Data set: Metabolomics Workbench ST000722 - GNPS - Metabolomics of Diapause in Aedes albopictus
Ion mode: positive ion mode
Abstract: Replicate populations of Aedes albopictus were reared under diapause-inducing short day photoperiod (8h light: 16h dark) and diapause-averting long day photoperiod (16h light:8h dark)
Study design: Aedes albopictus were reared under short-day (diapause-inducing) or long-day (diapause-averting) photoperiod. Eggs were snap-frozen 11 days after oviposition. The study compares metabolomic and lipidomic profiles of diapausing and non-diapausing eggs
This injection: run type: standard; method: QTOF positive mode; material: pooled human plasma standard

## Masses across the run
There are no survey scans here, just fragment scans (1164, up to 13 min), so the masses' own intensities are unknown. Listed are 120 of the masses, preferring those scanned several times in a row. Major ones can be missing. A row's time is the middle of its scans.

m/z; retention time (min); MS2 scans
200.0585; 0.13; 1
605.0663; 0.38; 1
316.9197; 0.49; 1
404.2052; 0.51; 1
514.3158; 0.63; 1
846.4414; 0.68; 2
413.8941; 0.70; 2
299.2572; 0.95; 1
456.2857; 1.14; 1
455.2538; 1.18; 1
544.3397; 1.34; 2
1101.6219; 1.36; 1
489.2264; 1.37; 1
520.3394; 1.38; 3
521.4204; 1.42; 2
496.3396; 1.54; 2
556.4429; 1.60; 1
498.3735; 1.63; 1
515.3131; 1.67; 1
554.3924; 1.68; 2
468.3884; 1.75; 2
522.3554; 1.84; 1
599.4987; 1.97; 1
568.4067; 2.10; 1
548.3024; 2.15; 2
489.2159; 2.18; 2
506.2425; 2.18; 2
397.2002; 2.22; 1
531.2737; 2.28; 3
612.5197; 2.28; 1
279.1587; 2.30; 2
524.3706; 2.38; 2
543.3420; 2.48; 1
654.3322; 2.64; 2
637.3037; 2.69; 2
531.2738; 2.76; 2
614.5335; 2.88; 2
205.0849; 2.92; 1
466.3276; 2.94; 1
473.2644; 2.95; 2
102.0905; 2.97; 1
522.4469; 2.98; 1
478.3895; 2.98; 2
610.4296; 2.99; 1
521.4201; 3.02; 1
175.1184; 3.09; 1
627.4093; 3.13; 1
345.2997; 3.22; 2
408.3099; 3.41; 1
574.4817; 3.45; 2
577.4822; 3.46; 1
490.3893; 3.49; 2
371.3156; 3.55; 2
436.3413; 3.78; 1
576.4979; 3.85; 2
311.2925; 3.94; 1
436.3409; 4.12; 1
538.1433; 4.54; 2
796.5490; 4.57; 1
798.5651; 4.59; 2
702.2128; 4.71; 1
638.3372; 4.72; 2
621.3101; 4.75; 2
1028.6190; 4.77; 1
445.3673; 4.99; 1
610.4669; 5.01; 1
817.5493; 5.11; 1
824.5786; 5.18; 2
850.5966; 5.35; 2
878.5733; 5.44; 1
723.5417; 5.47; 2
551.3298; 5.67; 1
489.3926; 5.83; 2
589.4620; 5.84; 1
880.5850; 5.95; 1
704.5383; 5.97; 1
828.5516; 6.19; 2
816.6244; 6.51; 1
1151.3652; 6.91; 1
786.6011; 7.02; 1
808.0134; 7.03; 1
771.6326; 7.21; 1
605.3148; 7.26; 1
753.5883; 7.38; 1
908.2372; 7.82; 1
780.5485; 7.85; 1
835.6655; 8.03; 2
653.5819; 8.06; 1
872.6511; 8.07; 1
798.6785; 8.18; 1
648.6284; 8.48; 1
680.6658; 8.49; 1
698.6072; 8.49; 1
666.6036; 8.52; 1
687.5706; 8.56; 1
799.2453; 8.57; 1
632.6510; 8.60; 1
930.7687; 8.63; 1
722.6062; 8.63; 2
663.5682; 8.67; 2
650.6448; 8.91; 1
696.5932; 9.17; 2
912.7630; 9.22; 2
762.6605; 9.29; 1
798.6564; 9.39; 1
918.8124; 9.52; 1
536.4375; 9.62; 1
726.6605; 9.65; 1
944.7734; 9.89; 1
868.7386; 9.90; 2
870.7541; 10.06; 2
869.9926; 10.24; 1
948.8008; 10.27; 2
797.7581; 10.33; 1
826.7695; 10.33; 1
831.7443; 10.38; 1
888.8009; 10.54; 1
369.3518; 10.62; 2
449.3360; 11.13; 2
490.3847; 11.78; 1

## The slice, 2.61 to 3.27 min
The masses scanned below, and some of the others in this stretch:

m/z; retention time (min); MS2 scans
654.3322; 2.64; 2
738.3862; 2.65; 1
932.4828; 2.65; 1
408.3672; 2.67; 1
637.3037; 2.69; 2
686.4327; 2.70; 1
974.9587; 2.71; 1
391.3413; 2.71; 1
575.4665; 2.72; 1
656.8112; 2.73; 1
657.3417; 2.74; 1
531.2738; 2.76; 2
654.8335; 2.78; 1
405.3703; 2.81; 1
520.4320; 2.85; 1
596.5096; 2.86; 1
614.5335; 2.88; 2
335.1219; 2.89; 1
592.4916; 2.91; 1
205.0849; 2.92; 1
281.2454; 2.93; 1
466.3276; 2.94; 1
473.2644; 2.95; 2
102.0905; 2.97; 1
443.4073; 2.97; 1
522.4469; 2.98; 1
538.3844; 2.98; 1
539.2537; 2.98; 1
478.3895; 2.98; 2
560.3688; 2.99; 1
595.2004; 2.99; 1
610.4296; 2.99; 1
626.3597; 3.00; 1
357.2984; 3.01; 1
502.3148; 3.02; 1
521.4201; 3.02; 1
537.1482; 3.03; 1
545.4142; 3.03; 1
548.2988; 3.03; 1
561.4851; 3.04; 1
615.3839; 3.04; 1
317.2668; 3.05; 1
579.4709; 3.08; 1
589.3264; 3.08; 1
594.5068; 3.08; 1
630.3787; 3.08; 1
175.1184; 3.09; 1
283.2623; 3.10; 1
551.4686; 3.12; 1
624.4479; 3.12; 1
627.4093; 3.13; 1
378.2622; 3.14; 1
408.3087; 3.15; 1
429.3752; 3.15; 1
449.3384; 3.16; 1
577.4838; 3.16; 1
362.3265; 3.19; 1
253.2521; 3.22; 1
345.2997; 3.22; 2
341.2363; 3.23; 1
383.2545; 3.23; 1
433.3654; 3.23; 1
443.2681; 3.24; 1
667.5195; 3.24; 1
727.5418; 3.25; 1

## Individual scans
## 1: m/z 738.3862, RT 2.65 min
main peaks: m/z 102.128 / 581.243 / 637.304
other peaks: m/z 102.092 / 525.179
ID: By mass alone: 102.128 C6H16N+, 102.092 C5H12NO+.

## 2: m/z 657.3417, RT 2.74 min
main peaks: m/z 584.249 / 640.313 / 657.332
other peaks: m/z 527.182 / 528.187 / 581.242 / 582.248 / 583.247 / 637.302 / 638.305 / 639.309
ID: Neutral losses: NH3 to 640.313. Tentative formulas, best first: C32H53N2O10S+, score 0.09.

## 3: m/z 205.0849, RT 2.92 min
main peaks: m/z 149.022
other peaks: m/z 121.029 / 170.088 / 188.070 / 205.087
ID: Likely Monobutyl phthalate, CCCCOC(=O)c1ccccc1C(=O)O or a close isomer (C12H14O4, [M+H-H2O]+). Likely class: Benzene and substituted derivatives.
Possible structures for C12H14O4 [M+H-H2O]+ (probability): Monobutyl phthalate, CCCCOC(=O)c1ccccc1C(=O)O (0.40); other (0.60)
Annotated peaks: 121.029: C7H5O2+; 149.022: C8H5O3+; 205.087: precursor

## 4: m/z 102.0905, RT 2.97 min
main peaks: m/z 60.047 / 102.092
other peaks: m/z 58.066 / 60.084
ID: Ion formula probably C5H12NO+.

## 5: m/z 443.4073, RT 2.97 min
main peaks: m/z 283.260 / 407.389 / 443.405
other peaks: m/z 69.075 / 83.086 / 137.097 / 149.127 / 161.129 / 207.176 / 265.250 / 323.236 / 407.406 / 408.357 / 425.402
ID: By mass alone: 149.127 C6H17N2O2+, 83.086 C6H11+. Tentative formulas, best first: C27H55O4+, score 0.14.

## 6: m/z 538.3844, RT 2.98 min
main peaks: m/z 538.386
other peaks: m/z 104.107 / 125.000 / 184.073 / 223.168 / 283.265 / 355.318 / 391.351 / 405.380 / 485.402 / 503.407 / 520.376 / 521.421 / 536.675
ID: lysophosphatidylcholine; LPC 19:0; C27H56NO7P; [M+H]+. The spectrum gives chain length, not branching or attachment site.
Annotated peaks: 104.107: C5H14NO+; 125.000: C2H6O4P+; 184.073: C5H15NO4P+; 223.168: C14H23O2+; 355.318: C22H43O3+; 520.376: C27H55NO6P+; 538.386: precursor

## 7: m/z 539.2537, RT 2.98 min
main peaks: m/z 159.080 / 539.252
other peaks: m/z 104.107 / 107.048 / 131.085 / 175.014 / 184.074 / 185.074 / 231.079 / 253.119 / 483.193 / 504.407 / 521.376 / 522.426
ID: Neutral losses: C4H8 to 483.193. By mass alone: 131.085 C10H11+, 104.107 C5H14NO+. Often a marker: 104.107 (choline); isomers are possible.

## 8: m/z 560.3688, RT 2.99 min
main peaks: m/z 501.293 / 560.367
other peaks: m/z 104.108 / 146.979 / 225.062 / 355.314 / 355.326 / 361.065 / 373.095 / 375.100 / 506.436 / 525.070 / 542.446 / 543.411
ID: Elutes with scan 6, and together they fit one molecule, C27H56NO7P, as [M+H]+ there and [M+Na]+ here. Tentatively the lipid LPC 19:0 (C27H56NO7P, [M+Na]+). This ion alone may not settle the call.
Annotated peaks: 501.293: C24H47NaO7P+; 560.367: precursor

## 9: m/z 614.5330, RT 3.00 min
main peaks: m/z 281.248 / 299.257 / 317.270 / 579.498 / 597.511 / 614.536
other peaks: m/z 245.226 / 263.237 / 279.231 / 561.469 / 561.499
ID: C36H72NO6+; most likely C36H68O6 as [M+NH4]+. No structure assigned.
Annotated peaks: 245.226: C18H29+; 263.237: C18H31O+; 281.248: C18H33O2+; 299.257: C18H35O3+; 317.270: C18H37O4+; 579.498: C36H67O5+; 597.511: C36H69O6+; 614.536: precursor

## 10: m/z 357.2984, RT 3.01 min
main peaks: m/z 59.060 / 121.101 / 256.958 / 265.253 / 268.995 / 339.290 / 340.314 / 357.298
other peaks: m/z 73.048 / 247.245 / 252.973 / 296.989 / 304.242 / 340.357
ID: Ion formula probably C21H41O4+.

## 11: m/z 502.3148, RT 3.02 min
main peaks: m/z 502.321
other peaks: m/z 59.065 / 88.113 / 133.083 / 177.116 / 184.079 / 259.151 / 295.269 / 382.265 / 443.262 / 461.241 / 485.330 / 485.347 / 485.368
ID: By mass alone: 88.113 C5H14N+.

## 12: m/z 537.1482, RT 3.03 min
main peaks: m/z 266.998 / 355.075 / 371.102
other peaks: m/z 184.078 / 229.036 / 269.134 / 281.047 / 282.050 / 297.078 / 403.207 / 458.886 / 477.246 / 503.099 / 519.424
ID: Reads as siloxane background ion.

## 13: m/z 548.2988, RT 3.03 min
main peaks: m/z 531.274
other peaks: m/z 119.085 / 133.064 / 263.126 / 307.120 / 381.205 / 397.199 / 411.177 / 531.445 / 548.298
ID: C33H42NO6+; most likely C33H38O6 as [M+NH4]+. No structure assigned.
Annotated peaks: 119.085: C9H11+; 133.064: C9H9O+; 263.126: C15H19O4+; 381.205: C24H29O4+; 397.199: C24H29O5+; 411.177: C24H27O6+; 531.274: C33H39O6+; 548.298: precursor

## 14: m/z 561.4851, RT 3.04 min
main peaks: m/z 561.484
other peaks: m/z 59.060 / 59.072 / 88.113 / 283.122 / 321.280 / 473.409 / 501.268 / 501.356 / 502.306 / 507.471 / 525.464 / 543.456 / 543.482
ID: Neutral losses: 2 H2O to 525.464. By mass alone: 88.113 C5H14N+, 59.060 C2H7N2+.

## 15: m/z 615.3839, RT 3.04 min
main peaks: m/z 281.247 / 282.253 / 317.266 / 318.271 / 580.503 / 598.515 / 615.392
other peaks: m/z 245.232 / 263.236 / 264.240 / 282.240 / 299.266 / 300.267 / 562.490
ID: Ion formula probably C34H56NaO8+. This ion alone may not settle the call.

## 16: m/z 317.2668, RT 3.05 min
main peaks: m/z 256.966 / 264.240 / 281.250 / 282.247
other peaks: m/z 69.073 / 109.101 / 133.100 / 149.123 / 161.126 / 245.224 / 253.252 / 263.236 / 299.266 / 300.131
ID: Ion formula C18H37O4+; adduct and structure open. This scan alone may not settle the call.

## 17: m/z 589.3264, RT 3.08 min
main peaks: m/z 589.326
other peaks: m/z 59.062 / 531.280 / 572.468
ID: Ion formula probably C35H45N2O6+. This ion alone may not settle the call.

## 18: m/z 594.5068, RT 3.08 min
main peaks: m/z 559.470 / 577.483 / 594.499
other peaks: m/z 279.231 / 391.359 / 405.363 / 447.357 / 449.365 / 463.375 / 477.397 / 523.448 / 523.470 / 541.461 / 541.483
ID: C36H68NO5+; most likely C36H64O5 as [M+NH4]+. No structure assigned.
Annotated peaks: 279.231: C18H31O2+; 391.359: C26H47O2+; 463.375: C29H51O4+; 523.448: C36H59O2+; 523.470: C33H63O4+; 541.461: C36H61O3+; 541.483: C33H65O5+; 559.470: C36H63O4+; 577.483: C36H65O5+

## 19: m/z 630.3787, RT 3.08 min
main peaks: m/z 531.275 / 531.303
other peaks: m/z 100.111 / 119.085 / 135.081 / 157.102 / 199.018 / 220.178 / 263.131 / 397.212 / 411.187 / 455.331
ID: By mass alone: 119.085 C9H11+, 100.111 C6H14N+.

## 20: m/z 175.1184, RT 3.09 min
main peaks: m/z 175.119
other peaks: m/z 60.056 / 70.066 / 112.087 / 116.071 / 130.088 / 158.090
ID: Ion formula C6H15N4O2+; adduct and structure open.

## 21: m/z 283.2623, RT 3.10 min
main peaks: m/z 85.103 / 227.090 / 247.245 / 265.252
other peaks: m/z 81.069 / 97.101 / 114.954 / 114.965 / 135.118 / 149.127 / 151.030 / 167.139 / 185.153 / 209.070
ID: Neutral losses: H2O to 265.252. By mass alone: 97.101 C7H13+, 81.069 C6H9+.

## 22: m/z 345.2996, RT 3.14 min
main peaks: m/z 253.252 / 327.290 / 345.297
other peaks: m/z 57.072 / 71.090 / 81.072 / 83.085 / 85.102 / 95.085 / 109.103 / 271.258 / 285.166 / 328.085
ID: Tentatively the lipid MG 17:0 (C20H40O4, [M+H]+). This scan alone may not settle the call.
Annotated peaks: 95.085: C7H11+; 253.252: C17H33O+; 327.290: C20H39O3+; 345.297: precursor

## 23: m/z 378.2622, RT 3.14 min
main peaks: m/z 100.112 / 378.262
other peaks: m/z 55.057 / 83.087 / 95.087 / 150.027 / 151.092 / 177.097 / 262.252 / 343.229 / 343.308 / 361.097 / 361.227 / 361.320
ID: Ion formula probably C22H36NO4+. This scan alone may not settle the call.
Annotated peaks: 100.112: C6H14N+; 262.252: C18H32N+; 378.262: precursor

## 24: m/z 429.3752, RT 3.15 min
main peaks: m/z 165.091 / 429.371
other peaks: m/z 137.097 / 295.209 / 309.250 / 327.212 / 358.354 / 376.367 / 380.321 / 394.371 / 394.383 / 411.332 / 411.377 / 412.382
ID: Ion formula probably C29H49O2+. This scan alone may not settle the call.
Annotated peaks: 165.091: C10H13O2+; 429.371: precursor

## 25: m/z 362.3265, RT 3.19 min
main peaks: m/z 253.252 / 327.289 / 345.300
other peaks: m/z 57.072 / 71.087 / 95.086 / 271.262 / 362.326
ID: Elutes with scan 22, and the two masses fit one molecule, C20H40O4, as [M+H]+ there and [M+NH4]+ here. Probably MG 17:0, C20H40O4, as [M+NH4]+.
Annotated peaks: 95.086: C7H11+; 253.252: C17H33O+; 271.262: C17H35O2+; 327.289: C20H39O3+; 345.300: C20H41O4+; 362.326: precursor

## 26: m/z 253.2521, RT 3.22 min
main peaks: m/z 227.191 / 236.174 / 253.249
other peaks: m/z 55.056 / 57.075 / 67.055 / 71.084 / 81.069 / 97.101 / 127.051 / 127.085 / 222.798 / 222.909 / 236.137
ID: By mass alone: 97.101 C7H13+, 71.084 C5H11+.

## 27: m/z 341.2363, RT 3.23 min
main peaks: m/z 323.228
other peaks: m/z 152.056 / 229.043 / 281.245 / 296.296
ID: Reads as calcium adduct ion (CaC18H37O3+).

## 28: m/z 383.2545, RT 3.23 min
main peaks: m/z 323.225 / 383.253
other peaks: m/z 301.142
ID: Appears at about the same time as scan 25, and together they fit one molecule, C20H40O4, as [M+NH4]+ there and [M+K]+ here. So this ion is probably C20H40KO4+.

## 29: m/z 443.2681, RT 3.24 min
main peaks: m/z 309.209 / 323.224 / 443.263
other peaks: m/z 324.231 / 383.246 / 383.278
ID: Neutral losses: C2H4O2 to 383.246. Tentative formulas, best first: C21H39N4O4S+, score 0.08.

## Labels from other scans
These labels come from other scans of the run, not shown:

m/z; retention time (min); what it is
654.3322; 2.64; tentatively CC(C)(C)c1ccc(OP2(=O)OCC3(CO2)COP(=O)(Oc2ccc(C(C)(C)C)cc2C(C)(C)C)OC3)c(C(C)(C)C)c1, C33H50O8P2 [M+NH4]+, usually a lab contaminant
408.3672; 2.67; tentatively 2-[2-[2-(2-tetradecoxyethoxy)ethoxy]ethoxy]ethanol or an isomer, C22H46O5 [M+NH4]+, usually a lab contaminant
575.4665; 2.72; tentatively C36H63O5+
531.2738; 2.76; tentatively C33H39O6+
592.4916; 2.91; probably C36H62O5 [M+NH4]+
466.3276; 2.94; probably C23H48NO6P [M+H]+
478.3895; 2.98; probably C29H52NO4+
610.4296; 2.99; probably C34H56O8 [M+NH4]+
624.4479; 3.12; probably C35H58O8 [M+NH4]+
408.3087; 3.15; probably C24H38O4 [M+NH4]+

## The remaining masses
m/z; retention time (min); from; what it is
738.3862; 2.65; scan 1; unlabelled
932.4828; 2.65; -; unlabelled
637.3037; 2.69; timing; probably [M+H]+ of the molecule that gives 654.3322 (C33H50O8P2), usually a lab contaminant
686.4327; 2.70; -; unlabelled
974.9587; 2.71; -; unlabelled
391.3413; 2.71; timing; probably [M+H]+ of the molecule that gives 408.3672 (C22H46O5), usually a lab contaminant
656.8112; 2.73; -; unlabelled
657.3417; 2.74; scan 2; unlabelled
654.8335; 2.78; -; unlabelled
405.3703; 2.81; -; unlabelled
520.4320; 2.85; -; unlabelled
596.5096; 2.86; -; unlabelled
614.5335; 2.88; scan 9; probably C36H68O6 [M+NH4]+
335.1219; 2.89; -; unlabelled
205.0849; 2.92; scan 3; likely Monobutyl phthalate or an isomer, C12H14O4 [M+H-H2O]+, usually a lab contaminant
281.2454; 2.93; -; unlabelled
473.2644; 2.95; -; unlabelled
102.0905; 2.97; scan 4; tentatively C5H12NO+
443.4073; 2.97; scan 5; unlabelled
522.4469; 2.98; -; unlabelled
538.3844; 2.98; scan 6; LPC 19:0, C27H56NO7P [M+H]+
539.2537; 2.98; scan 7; unlabelled
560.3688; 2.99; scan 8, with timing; probably [M+Na]+ of the molecule that gives 538.3844 (LPC 19:0)
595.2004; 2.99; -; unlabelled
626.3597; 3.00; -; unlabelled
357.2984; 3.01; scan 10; tentatively C21H41O4+
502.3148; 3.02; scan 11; unlabelled
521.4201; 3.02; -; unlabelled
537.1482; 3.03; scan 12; probably a siloxane background ion
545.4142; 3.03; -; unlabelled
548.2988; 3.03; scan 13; probably C33H38O6 [M+NH4]+
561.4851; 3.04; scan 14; unlabelled
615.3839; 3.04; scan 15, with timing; probably [M+Na]+ of the molecule that gives 610.4296 (C34H56O8)
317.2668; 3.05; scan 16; probably C18H37O4+
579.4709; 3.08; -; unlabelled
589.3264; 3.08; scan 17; tentatively C35H45N2O6+
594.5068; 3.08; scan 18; probably C36H64O5 [M+NH4]+
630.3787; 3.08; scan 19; unlabelled
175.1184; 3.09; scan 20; probably C6H15N4O2+
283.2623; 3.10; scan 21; unlabelled
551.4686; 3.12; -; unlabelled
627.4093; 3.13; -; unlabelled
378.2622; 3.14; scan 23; tentatively C22H36NO4+
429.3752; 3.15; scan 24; tentatively C29H49O2+
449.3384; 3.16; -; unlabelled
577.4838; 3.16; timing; probably [M+H]+ of the molecule that gives 594.5068 (C36H64O5)
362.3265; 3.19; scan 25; likely MG 17:0, C20H40O4 [M+NH4]+
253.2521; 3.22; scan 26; unlabelled
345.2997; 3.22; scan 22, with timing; probably [M+H]+ of the molecule that gives 362.3265 (likely MG 17:0)
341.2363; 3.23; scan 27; probably a calcium adduct ion
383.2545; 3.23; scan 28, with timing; probably [M+K]+ of the molecule that gives 362.3265 (likely MG 17:0)
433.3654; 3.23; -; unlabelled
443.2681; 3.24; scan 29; unlabelled
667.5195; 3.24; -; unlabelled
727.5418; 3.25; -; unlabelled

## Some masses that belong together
- At 2.64 min, 2 masses probably come from one molecule, tentatively CC(C)(C)c1ccc(OP2(=O)OCC3(CO2)COP(=O)(Oc2ccc(C(C)(C)C)cc2C(C)(C)C)OC3)c(C(C)(C)C)c1 (C33H50O8P2), usually a lab contaminant: 654.3322 [M+NH4]+ and 637.3037 [M+H]+.
- At 2.67 min, 2 masses probably come from one molecule, tentatively 2-[2-[2-(2-tetradecoxyethoxy)ethoxy]ethoxy]ethanol or an isomer (C22H46O5), usually a lab contaminant: 408.3672 [M+NH4]+ and 391.3413 [M+H]+.
- At 2.98 min, 2 masses probably come from one molecule, LPC 19:0 (C27H56NO7P): 538.3844 [M+H]+ and 560.3688 [M+Na]+.
- At 2.99 min, 2 masses probably come from one molecule, C34H56O8: 610.4296 [M+NH4]+ and 615.3839 [M+Na]+.
- At 3.08 min, 2 masses probably come from one molecule, C36H64O5: 594.5068 [M+NH4]+ and 577.4838 [M+H]+.
- At 3.19 min, 3 masses probably come from one molecule, likely MG 17:0 (C20H40O4): 362.3265 [M+NH4]+, 345.2997 [M+H]+ and 383.2545 [M+K]+.